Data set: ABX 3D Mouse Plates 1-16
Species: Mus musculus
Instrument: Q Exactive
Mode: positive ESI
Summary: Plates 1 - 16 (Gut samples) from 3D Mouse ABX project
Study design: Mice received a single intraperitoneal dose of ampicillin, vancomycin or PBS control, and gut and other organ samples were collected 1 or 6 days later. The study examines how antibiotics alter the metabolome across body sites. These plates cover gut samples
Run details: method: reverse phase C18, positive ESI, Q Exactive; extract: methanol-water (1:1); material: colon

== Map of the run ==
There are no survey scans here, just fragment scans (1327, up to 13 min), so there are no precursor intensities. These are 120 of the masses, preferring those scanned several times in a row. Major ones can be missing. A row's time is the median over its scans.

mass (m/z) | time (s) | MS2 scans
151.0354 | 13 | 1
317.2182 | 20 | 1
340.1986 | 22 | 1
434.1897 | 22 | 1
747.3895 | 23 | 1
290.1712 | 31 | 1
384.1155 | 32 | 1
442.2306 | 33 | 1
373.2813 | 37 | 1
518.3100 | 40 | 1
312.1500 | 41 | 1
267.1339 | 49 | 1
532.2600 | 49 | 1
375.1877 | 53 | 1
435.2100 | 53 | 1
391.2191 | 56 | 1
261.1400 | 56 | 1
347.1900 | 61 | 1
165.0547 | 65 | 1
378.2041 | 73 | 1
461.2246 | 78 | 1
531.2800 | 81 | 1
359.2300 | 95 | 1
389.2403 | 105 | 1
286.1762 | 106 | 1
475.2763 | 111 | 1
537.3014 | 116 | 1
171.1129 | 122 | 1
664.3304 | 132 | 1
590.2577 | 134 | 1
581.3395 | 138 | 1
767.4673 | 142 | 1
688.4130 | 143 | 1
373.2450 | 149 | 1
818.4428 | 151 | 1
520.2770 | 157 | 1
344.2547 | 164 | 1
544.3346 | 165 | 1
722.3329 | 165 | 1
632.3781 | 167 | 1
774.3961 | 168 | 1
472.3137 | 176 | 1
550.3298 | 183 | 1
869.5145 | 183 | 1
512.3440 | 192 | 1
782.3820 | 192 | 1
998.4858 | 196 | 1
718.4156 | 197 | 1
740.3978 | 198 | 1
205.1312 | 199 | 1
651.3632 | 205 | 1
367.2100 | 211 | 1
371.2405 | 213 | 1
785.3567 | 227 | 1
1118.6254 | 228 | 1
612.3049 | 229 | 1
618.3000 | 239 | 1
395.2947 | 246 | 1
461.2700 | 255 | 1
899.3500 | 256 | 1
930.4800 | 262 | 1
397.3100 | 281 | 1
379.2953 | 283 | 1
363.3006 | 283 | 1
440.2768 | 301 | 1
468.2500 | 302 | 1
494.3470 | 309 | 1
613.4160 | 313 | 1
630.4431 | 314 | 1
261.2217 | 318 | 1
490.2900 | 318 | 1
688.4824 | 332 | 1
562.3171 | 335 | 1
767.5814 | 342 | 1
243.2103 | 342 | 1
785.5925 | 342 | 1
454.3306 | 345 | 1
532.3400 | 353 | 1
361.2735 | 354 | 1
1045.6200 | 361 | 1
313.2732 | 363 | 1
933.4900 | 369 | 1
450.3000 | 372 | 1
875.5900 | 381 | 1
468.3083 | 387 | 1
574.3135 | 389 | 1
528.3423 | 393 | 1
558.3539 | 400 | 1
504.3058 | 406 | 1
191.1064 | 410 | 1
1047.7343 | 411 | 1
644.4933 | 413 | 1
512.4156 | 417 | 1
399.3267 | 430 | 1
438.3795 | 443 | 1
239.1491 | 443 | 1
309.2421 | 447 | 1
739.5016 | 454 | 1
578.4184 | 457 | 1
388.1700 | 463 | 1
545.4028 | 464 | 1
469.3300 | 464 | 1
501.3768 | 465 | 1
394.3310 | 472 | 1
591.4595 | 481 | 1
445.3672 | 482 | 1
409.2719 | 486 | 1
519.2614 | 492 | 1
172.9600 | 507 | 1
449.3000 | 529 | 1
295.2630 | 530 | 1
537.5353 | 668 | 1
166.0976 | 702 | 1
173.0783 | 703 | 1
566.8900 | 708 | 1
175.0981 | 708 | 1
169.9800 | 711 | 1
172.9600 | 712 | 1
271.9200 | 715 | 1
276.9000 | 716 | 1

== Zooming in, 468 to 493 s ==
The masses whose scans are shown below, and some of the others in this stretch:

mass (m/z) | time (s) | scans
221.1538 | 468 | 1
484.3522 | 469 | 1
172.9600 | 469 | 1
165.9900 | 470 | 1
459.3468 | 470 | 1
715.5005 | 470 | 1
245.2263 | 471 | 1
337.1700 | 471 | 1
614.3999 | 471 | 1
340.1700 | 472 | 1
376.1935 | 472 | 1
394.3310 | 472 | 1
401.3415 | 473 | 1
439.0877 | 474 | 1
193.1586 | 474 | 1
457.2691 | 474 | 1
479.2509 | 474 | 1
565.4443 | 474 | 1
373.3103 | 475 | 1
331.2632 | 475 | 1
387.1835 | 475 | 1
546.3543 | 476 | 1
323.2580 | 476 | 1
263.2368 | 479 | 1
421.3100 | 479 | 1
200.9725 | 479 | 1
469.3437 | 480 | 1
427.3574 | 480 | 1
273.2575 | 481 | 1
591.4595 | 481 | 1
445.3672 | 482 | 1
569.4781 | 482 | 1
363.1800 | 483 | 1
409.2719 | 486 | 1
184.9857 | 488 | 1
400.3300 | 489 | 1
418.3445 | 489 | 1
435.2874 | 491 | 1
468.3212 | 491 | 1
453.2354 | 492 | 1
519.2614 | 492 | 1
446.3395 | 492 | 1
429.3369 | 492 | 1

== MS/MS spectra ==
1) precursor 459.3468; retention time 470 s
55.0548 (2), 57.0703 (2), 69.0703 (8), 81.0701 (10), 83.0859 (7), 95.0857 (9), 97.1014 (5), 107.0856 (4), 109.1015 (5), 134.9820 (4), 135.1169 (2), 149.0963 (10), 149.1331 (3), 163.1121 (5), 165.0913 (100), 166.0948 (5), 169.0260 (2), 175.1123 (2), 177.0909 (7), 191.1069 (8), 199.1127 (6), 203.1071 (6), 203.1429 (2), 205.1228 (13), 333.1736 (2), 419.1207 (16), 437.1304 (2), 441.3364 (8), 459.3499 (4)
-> The ion is C29H47O4+. Class: Prenol lipids.
Peaks:
- 69.0703 = C5H9+
- 81.0701 = C6H9+
- 83.0859 = C6H11+
- 95.0857 = C7H11+
- 97.1014 = C7H13+
- 109.1015 = C8H13+
- 149.0963 = C10H13O+
- 163.1121 = C11H15O+
- 165.0913 = C10H13O2+
- 177.0909 = C11H13O2+
- 191.1069 = C12H15O2+
- 199.1127 = C14H15O+
- 203.1071 = C13H15O2+
- 205.1228 = C13H17O2+
- 441.3364 = C29H45O3+ loss of H2O
- 459.3499 = C29H47O4+ precursor

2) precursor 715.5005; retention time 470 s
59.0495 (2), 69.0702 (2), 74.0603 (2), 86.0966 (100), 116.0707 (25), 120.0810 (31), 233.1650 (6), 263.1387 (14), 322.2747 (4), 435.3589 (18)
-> C40H67N4O7+; most likely C40H66N4O7 as [M+H]+. No structure assigned. Class: Polypeptides.
Peaks:
- 86.0966 = C5H12N+
- 116.0707 = C5H10NO2+
- 120.0810 = C8H10N+
- 233.1650 = C14H21N2O+
- 263.1387 = C14H19N2O3+
- 322.2747 = C20H36NO2+
- 435.3589 = C26H47N2O3+

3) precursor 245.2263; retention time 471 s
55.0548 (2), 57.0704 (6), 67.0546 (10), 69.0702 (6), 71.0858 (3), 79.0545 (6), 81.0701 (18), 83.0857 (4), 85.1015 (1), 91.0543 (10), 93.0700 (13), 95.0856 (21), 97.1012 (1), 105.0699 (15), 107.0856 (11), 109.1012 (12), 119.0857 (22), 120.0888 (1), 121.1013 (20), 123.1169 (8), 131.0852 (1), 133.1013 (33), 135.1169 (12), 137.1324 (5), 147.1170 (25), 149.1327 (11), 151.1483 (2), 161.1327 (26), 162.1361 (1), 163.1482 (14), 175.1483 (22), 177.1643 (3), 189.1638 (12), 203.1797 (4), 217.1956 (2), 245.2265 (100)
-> The ion is C18H29+.
Peaks:
- 55.0548 = C4H7+ loss of C14H22
- 57.0704 = C4H9+ loss of C14H20
- 67.0546 = C5H7+ loss of C13H22
- 69.0702 = C5H9+ loss of C13H20
- 71.0858 = C5H11+ loss of C13H18
- 79.0545 = C6H7+ loss of C12H22
- 81.0701 = C6H9+ loss of C12H20
- 83.0857 = C6H11+ loss of C12H18
- 85.1015 = C6H13+ loss of C12H16
- 91.0543 = C7H7+ loss of C11H22
- 93.0700 = C7H9+ loss of C11H20
- 95.0856 = C7H11+ loss of C11H18
- 97.1012 = C7H13+ loss of C11H16
- 105.0699 = C8H9+ loss of C10H20
- 107.0856 = C8H11+ loss of C10H18
- 109.1012 = C8H13+ loss of C10H16
- 119.0857 = C9H11+ loss of C9H18
- 121.1013 = C9H13+ loss of C9H16
- 123.1169 = C9H15+ loss of C9H14
- 133.1013 = C10H13+ loss of C8H16
- 135.1169 = C10H15+ loss of C8H14
- 137.1324 = C10H17+ loss of C8H12
- 147.1170 = C11H15+ loss of C7H14
- 149.1327 = C11H17+ loss of C7H12
- 151.1483 = C11H19+ loss of C7H10
- 161.1327 = C12H17+ loss of C6H12
- 163.1482 = C12H19+ loss of C6H10
- 175.1483 = C13H19+ loss of C5H10
- 177.1643 = C13H21+ loss of C5H8
- 189.1638 = C14H21+ loss of C4H8
- 203.1797 = C15H23+ loss of C3H6
- 217.1956 = C16H25+ loss of C2H4
- 245.2265 = C18H29+ precursor

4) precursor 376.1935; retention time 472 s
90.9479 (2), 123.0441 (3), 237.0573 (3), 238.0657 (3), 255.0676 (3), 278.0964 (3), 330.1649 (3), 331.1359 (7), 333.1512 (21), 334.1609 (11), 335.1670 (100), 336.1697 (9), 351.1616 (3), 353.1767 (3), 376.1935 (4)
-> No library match. Candidate ion formulas, none certain: C21H30NO3S+ 0.75. If right, neutral C21H29NO3S, [M+H]+. Assuming C21H30NO3S+: peaks explained: 335.1670 C19H27O3S+, 333.1512 C19H25O3S+, 331.1359 C19H23O3S+.

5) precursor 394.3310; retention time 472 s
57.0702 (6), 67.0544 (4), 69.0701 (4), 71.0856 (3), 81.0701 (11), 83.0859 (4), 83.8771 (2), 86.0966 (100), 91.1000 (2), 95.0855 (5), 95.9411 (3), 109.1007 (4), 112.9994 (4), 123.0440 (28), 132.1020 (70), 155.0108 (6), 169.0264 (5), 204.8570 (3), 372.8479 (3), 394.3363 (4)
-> C24H43NO3, [M+H]+: FA 18:2 amide of leucine or an isomer (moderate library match). The chain is known only by its carbons and double bonds. (N-acyl amide).
Peaks:
- 67.0544 = C5H7+
- 69.0701 = C5H9+
- 81.0701 = C6H9+
- 83.0859 = C6H11+
- 86.0966 = C5H12N+
- 95.0855 = C7H11+
- 109.1007 = C8H13+
- 123.0440 = C7H7O2+
- 132.1020 = C6H14NO2+
- 394.3363 = C24H44NO3+ precursor

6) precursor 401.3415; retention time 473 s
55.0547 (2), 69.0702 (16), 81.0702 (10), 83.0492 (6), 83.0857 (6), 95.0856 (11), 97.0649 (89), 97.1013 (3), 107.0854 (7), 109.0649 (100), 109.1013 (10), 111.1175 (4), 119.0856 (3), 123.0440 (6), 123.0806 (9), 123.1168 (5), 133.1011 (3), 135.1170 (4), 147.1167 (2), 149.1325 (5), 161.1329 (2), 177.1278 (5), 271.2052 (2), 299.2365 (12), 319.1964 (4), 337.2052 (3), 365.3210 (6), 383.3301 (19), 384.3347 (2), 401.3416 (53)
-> C27H45O2+; most likely C27H44O2 as [M+H]+. No structure assigned. Class: Steroids and steroid derivatives.
Peaks:
- 69.0702 = C5H9+
- 81.0702 = C6H9+
- 83.0492 = C5H7O+
- 83.0857 = C6H11+
- 95.0856 = C7H11+
- 97.0649 = C6H9O+
- 107.0854 = C8H11+
- 109.0649 = C7H9O+
- 109.1013 = C8H13+
- 111.1175 = C8H15+
- 123.0440 = C7H7O2+
- 123.0806 = C8H11O+
- 123.1168 = C9H15+
- 135.1170 = C10H15+
- 149.1325 = C11H17+
- 177.1278 = C12H17O+
- 299.2365 = C21H31O+ loss of C6H14O
- 365.3210 = C27H41+ loss of 2 H2O
- 383.3301 = C27H43O+ loss of H2O
- 401.3416 = C27H45O2+ precursor
Candidates for C27H44O2 [M+H]+, with the chance of each:
- CC(C)CC(O)CC(C)C1CCC2C3CCC4=CC(=O)CCC4(C)C3CCC12C 0.18
- 3-oxocholest-4-en-26-ol, CC(CO)CCCC(C)C1CCC2C3CCC4=CC(=O)CCC4(C)C3CCC12C 0.16
- 25-Hydroxycholest-4-en-3-one, CC(CCCC(C)(C)O)C1CCC2C3CCC4=CC(=O)CCC4(C)C3CCC12C 0.07
- CC(C)CCC(O)C(C)C1CCC2C3CCC4=CC(=O)CCC4(C)C3CCC12C 0.05
- CC(C)C(O)CCC(C)C1CCC2C3CCC4=CC(=O)CCC4(C)C3CCC12C (in silico) 0.03
- not listed 0.51

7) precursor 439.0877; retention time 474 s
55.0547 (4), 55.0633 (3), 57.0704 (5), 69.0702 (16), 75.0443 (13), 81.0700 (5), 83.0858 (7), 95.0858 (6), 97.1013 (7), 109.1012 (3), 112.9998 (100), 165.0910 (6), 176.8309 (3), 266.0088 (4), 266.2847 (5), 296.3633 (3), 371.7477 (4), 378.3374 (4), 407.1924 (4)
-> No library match. No formula scored well. By mass alone: 97.1013 C7H13+, 95.0858 C7H11+, 83.0858 C6H11+, 81.0700 C6H9+, 75.0443 C3H7O2+, 69.0702 C5H9+, 57.0704 C4H9+.

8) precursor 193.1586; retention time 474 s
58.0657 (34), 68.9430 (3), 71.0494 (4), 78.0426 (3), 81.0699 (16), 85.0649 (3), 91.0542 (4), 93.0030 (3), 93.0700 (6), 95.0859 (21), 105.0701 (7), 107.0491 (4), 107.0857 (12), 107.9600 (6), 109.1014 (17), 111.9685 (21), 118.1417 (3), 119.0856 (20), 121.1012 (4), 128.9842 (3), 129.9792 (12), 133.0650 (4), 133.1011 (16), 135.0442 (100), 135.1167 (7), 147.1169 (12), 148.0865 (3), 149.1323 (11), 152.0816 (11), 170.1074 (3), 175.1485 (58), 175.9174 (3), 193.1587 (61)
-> C13H21O+; most likely C13H20O as [M+H]+. No structure assigned.
Peaks:
- 81.0699 = C6H9+ loss of C7H12O
- 91.0542 = C7H7+ loss of C6H14O
- 93.0700 = C7H9+ loss of C6H12O
- 95.0859 = C7H11+ loss of C6H10O
- 105.0701 = C8H9+ loss of C5H12O
- 107.0857 = C8H11+ loss of C5H10O
- 109.1014 = C8H13+ loss of C5H8O
- 119.0856 = C9H11+ loss of C4H10O
- 121.1012 = C9H13+ loss of C4H8O
- 133.1011 = C10H13+ loss of C3H8O
- 135.1167 = C10H15+ loss of C3H6O
- 147.1169 = C11H15+ loss of C2H6O
- 149.1323 = C11H17+ loss of C2H4O
- 175.1485 = C13H19+ loss of H2O
- 193.1587 = C13H21O+ precursor

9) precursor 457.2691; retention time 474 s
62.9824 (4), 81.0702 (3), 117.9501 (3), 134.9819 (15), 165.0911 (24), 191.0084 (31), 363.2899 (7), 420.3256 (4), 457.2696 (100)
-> C22H43NaO6P+; most likely C22H43O6P as [M+Na]+. No structure assigned.
Peaks:
- 81.0702 = C6H9+
- 134.9819 = CH5NaO4P+
- 165.0911 = C10H13O2+
- 191.0084 = C4H9NaO5P+
- 457.2696 = C22H43NaO6P+ precursor
Candidates for C22H43O6P [M+Na]+, with the chance of each:
- CCCCCCCCCCCCCCCCCC(=O)OCC1COP(=O)(OC)O1 (in silico) 0.10
- CCCCCCCCC=CCCCCCCCC1OCC(COP(=O)(O)OC)O1 (in silico) 0.05
- not listed 0.85

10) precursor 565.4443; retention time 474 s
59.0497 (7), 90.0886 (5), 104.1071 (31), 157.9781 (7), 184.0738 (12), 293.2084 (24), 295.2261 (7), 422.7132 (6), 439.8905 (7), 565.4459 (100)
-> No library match. No formula scored well. By mass alone: 104.1071 C5H14NO+, 59.0497 C3H7O+.

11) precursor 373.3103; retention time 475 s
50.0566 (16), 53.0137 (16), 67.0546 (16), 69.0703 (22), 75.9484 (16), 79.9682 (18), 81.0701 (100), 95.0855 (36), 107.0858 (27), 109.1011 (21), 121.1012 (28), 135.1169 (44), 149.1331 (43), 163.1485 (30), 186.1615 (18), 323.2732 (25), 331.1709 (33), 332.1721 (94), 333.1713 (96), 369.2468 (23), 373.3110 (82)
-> The ion is C25H41O2+. Class: Steroids and steroid derivatives. A better scan would help confirm this.
Peaks:
- 67.0546 = C5H7+
- 69.0703 = C5H9+
- 81.0701 = C6H9+
- 95.0855 = C7H11+
- 107.0858 = C8H11+
- 109.1011 = C8H13+
- 121.1012 = C9H13+
- 135.1169 = C10H15+
- 149.1331 = C11H17+
- 163.1485 = C12H19+
- 323.2732 = C24H35+
- 373.3110 = C25H41O2+ precursor
Candidates, with the chance of each:
- COC(=O)CCC(C)C1CCC2C3CCC4CC(O)CCC4(C)C3CCC12C as [M+H-H2O]+ 0.34
- COC(=O)CCC(C)C1CCC2C3CCC4CCCCC4(C)C3=CCC12C as [M+H]+ 0.06
- COC(=O)CCC(C)C1CCC2C3CCC4CCC(O)CC4(C)C3CCC12C as [M+H-H2O]+ 0.03
- CC(CCC(=O)OCO)C1CCC2C3CCC4CCCCC4(C)C3CCC12C as [M+H-H2O]+ 0.03
- COC(=O)CCC(C)C1CCC2C3CCC4(O)CCCCC4(C)C3CCC12C as [M+H-H2O]+ 0.03
- not listed 0.51

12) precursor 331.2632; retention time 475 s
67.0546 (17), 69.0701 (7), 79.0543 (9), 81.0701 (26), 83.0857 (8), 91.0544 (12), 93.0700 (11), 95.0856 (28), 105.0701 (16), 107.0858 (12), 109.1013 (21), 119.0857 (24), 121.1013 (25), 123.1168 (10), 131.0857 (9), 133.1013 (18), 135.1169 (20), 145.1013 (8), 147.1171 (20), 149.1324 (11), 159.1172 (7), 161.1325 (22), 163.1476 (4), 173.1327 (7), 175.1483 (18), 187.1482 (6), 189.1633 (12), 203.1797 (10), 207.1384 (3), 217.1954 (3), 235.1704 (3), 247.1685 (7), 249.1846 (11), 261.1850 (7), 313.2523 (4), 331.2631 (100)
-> A weak lead: FA 22:4;O, C22H36O3, [M+H-H2O]+.
Peaks:
- 67.0546 = C5H7+
- 69.0701 = C5H9+
- 79.0543 = C6H7+
- 81.0701 = C6H9+
- 83.0857 = C6H11+
- 91.0544 = C7H7+
- 93.0700 = C7H9+
- 95.0856 = C7H11+
- 105.0701 = C8H9+
- 107.0858 = C8H11+
- 109.1013 = C8H13+
- 119.0857 = C9H11+
- 121.1013 = C9H13+
- 123.1168 = C9H15+
- 131.0857 = C10H11+
- 133.1013 = C10H13+ loss of C12H22O2
- 135.1169 = C10H15+ loss of C12H20O2
- 145.1013 = C11H13+ loss of C11H22O2
- 147.1171 = C11H15+ loss of C11H20O2
- 149.1324 = C11H17+ loss of C11H18O2
- 159.1172 = C12H15+ loss of C10H20O2
- 161.1325 = C12H17+ loss of C10H18O2
- 163.1476 = C12H19+ loss of C10H16O2
- 173.1327 = C13H17+ loss of C9H18O2
- 175.1483 = C13H19+ loss of C9H16O2
- 187.1482 = C14H19+ loss of C8H16O2
- 189.1633 = C14H21+ loss of C8H14O2
- 203.1797 = C15H23+ loss of C7H12O2
- 207.1384 = C13H19O2+ loss of C9H16
- 217.1954 = C16H25+ loss of C6H10O2
- 235.1704 = C15H23O2+ loss of C7H12
- 247.1685 = C16H23O2+ loss of C6H12
- 249.1846 = C16H25O2+ loss of C6H10
- 261.1850 = C17H25O2+ loss of C5H10
- 313.2523 = C22H33O+ loss of H2O
- 331.2631 = C22H35O2+ precursor

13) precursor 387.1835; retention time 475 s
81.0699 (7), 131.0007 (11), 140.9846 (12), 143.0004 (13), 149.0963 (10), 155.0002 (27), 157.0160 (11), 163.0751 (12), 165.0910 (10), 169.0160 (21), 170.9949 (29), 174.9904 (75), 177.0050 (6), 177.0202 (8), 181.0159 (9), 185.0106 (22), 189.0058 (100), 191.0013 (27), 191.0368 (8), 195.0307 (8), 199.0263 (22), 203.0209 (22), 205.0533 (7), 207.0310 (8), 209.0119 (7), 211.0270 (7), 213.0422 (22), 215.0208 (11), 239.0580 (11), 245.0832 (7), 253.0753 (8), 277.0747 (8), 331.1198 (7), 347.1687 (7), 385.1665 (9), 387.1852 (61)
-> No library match. No formula scored well. By mass alone: 149.0963 C10H13O+, 81.0699 C6H9+.

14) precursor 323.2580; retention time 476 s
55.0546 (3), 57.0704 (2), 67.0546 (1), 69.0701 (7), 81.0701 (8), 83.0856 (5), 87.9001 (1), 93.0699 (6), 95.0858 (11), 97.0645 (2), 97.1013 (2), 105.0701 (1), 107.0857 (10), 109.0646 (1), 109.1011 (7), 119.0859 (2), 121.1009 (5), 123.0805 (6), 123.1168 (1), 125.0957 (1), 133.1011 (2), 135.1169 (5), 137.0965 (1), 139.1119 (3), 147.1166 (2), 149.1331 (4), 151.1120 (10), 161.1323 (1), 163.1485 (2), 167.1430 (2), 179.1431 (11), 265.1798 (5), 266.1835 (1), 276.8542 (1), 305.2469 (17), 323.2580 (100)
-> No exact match. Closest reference: FA 18:3;O ([M+H]+ 295.2268), shifted by +28.0313 (+C2H4). So [M+H]+ of C20H34O3. The formula is firmer than the structure.
Peaks:
- 55.0546 = C4H7+
- 57.0704 = C4H9+
- 67.0546 = C5H7+
- 69.0701 = C5H9+
- 81.0701 = C6H9+
- 83.0856 = C6H11+
- 93.0699 = C7H9+
- 95.0858 = C7H11+
- 97.0645 = C6H9O+
- 97.1013 = C7H13+
- 105.0701 = C8H9+
- 107.0857 = C8H11+
- 109.0646 = C7H9O+
- 109.1011 = C8H13+
- 119.0859 = C9H11+
- 121.1009 = C9H13+
- 123.0805 = C8H11O+
- 123.1168 = C9H15+
- 125.0957 = C8H13O+ loss of C12H22O2
- 133.1011 = C10H13+ loss of C10H22O3
- 135.1169 = C10H15+ loss of C10H20O3
- 137.0965 = C9H13O+ loss of C11H22O2
- 139.1119 = C9H15O+ loss of C11H20O2
- 147.1166 = C11H15+ loss of C9H20O3
- 149.1331 = C11H17+ loss of C9H18O3
- 151.1120 = C10H15O+ loss of C10H20O2
- 161.1323 = C12H17+ loss of C8H18O3
- 163.1485 = C12H19+ loss of C8H16O3
- 179.1431 = C12H19O+ loss of C8H16O2
- 305.2469 = C20H33O2+ loss of H2O
- 323.2580 = C20H35O3+ precursor

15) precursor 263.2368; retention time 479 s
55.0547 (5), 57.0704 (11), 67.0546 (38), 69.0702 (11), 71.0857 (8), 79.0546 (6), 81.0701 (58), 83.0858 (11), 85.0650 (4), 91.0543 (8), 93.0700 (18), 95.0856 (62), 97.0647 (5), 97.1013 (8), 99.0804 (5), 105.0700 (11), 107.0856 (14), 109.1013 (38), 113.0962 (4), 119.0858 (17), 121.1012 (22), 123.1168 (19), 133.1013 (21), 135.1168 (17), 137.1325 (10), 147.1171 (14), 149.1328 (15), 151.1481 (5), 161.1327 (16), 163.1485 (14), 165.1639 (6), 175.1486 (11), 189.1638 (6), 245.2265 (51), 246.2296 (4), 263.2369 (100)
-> The ion is C18H31O+. Class: Fatty Acyls.
Peaks:
- 55.0547 = C4H7+
- 57.0704 = C4H9+
- 67.0546 = C5H7+ loss of C13H24O
- 69.0702 = C5H9+ loss of C13H22O
- 71.0857 = C5H11+ loss of C13H20O
- 79.0546 = C6H7+ loss of C12H24O
- 81.0701 = C6H9+ loss of C12H22O
- 83.0858 = C6H11+ loss of C12H20O
- 85.0650 = C5H9O+ loss of C13H22
- 91.0543 = C7H7+ loss of C11H24O
- 93.0700 = C7H9+ loss of C11H22O
- 95.0856 = C7H11+ loss of C11H20O
- 97.0647 = C6H9O+ loss of C12H22
- 97.1013 = C7H13+ loss of C11H18O
- 99.0804 = C6H11O+ loss of C12H20
- 105.0700 = C8H9+ loss of C10H22O
- 107.0856 = C8H11+ loss of C10H20O
- 109.1013 = C8H13+ loss of C10H18O
- 113.0962 = C7H13O+ loss of C11H18
- 119.0858 = C9H11+ loss of C9H20O
- 121.1012 = C9H13+ loss of C9H18O
- 123.1168 = C9H15+ loss of C9H16O
- 133.1013 = C10H13+ loss of C8H18O
- 135.1168 = C10H15+ loss of C8H16O
- 137.1325 = C10H17+ loss of C8H14O
- 147.1171 = C11H15+ loss of C7H16O
- 149.1328 = C11H17+ loss of C7H14O
- 151.1481 = C11H19+ loss of C7H12O
- 161.1327 = C12H17+ loss of C6H14O
- 163.1485 = C12H19+ loss of C6H12O
- 165.1639 = C12H21+ loss of C6H10O
- 175.1486 = C13H19+ loss of C5H12O
- 189.1638 = C14H21+ loss of C4H10O
- 245.2265 = C18H29+ loss of H2O
- 263.2369 = C18H31O+ precursor

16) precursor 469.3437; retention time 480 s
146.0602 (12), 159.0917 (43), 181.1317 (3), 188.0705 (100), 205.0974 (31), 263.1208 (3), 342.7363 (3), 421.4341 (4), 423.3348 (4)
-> C29H45N2O3+; most likely C29H44N2O3 as [M+H]+. No structure assigned. Class: Carboxylic acids and derivatives.
Peaks:
- 146.0602 = C9H8NO+
- 159.0917 = C10H11N2+
- 188.0705 = C11H10NO2+
- 205.0974 = C11H13N2O2+

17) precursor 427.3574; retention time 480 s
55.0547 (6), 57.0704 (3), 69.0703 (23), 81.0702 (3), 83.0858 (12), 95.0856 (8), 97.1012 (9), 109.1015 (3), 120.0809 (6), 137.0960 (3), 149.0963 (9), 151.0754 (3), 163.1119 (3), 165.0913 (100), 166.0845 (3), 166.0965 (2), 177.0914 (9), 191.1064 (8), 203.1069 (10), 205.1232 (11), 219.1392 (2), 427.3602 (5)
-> C29H47O2+; most likely C29H46O2 as [M+H]+. No structure assigned. Class: Prenol lipids.
Peaks:
- 55.0547 = C4H7+
- 69.0703 = C5H9+
- 83.0858 = C6H11+
- 95.0856 = C7H11+
- 97.1012 = C7H13+
- 149.0963 = C10H13O+
- 165.0913 = C10H13O2+
- 177.0914 = C11H13O2+
- 191.1064 = C12H15O2+
- 203.1069 = C13H15O2+
- 205.1232 = C13H17O2+
- 427.3602 = C29H47O2+ precursor
Candidates for C29H46O2 [M+H]+, with the chance of each:
- CC(C)=CCCC(C)=CCCC(C)CCCC1(C)CCc2c(C)c(O)c(C)c(C)c2O1 0.49
- not listed 0.51

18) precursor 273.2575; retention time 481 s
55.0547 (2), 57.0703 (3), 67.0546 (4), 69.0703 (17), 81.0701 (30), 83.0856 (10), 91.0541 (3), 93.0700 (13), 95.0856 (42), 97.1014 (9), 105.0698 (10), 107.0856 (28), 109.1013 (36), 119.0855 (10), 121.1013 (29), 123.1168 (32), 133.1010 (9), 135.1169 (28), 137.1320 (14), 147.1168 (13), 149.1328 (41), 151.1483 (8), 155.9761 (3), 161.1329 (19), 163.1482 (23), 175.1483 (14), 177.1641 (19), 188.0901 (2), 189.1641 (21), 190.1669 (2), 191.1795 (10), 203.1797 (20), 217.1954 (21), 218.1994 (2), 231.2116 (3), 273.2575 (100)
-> The ion is C20H33+.
Peaks:
- 55.0547 = C4H7+
- 57.0703 = C4H9+
- 67.0546 = C5H7+
- 69.0703 = C5H9+
- 81.0701 = C6H9+ loss of C14H24
- 83.0856 = C6H11+ loss of C14H22
- 91.0541 = C7H7+ loss of C13H26
- 93.0700 = C7H9+ loss of C13H24
- 95.0856 = C7H11+ loss of C13H22
- 97.1014 = C7H13+ loss of C13H20
- 105.0698 = C8H9+ loss of C12H24
- 107.0856 = C8H11+ loss of C12H22
- 109.1013 = C8H13+ loss of C12H20
- 119.0855 = C9H11+ loss of C11H22
- 121.1013 = C9H13+ loss of C11H20
- 123.1168 = C9H15+ loss of C11H18
- 133.1010 = C10H13+ loss of C10H20
- 135.1169 = C10H15+ loss of C10H18
- 137.1320 = C10H17+ loss of C10H16
- 147.1168 = C11H15+ loss of C9H18
- 149.1328 = C11H17+ loss of C9H16
- 151.1483 = C11H19+ loss of C9H14
- 161.1329 = C12H17+ loss of C8H16
- 163.1482 = C12H19+ loss of C8H14
- 175.1483 = C13H19+ loss of C7H14
- 177.1641 = C13H21+ loss of C7H12
- 189.1641 = C14H21+ loss of C6H12
- 191.1795 = C14H23+ loss of C6H10
- 203.1797 = C15H23+ loss of C5H10
- 217.1954 = C16H25+ loss of C4H8
- 231.2116 = C17H27+ loss of C3H6
- 273.2575 = C20H33+ precursor

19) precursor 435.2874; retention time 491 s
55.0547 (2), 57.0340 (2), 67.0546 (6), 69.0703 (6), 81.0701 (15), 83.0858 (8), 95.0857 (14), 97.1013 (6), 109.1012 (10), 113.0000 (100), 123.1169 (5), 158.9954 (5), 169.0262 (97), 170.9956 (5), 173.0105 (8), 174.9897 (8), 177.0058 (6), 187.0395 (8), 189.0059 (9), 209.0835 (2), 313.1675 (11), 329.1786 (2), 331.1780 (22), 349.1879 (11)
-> C22H44O6P+; most likely C22H43O6P as [M+H]+. No structure assigned.
Peaks:
- 67.0546 = C5H7+
- 69.0703 = C5H9+
- 81.0701 = C6H9+
- 83.0858 = C6H11+
- 95.0857 = C7H11+
- 97.1013 = C7H13+
- 109.1012 = C8H13+
- 113.0000 = CH6O4P+
- 123.1169 = C9H15+
- 169.0262 = C4H10O5P+
Candidates for C22H43O6P [M+H]+, with the chance of each:
- CCCCCCCCC=CCCCCCCC=COCC(O)COP(=O)(O)OC (in silico) 0.15
- not listed 0.85

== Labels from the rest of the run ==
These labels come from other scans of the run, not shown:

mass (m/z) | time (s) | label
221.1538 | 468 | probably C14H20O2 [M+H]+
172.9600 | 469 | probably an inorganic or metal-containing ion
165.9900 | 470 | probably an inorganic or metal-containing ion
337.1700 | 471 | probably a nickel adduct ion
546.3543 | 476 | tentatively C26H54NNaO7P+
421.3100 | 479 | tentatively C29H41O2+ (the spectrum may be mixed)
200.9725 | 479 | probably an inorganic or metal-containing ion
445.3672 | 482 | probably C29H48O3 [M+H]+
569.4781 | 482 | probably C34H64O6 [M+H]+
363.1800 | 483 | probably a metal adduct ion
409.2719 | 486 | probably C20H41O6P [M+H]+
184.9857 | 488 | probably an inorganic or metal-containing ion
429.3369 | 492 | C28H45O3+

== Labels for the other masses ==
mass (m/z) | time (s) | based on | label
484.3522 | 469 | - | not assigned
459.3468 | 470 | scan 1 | C29H47O4+
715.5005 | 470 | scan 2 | probably C40H66N4O7 [M+H]+
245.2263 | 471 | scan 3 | C18H29+
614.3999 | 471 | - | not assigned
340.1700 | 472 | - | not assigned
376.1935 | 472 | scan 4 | not assigned
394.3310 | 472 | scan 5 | tentatively FA 18:2 amide of leucine or an isomer, C24H43NO3 [M+H]+
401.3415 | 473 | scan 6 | probably C27H44O2 [M+H]+
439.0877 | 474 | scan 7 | not assigned
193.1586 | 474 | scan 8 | probably C13H20O [M+H]+
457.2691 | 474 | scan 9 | probably C22H43O6P [M+Na]+
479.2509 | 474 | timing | probably [M+2Na-H]+ of the molecule that gives 457.2691 (C22H43O6P)
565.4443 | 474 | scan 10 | not assigned
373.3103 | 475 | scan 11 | probably C25H41O2+
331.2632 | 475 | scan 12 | tentatively FA 22:4;O, C22H36O3 [M+H-H2O]+
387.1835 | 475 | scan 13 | not assigned
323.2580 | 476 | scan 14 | probably C20H34O3 [M+H]+
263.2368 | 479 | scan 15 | C18H31O+
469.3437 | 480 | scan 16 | probably C29H44N2O3 [M+H]+
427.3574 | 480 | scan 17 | probably C29H46O2 [M+H]+
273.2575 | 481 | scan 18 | C20H33+
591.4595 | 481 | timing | probably [M+Na]+ of the molecule that gives 569.4781 (C34H64O6)
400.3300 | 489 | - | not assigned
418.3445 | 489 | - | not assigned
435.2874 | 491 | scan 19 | probably C22H43O6P [M+H]+
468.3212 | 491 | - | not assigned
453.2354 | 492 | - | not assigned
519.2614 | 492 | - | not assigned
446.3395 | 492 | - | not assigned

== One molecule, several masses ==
- At 474 s, 2 masses probably come from one molecule, C22H43O6P: 457.2691 [M+Na]+ and 479.2509 [M+2Na-H]+.
- At 482 s, 2 masses probably come from one molecule, C34H64O6: 569.4781 [M+H]+ and 591.4595 [M+Na]+.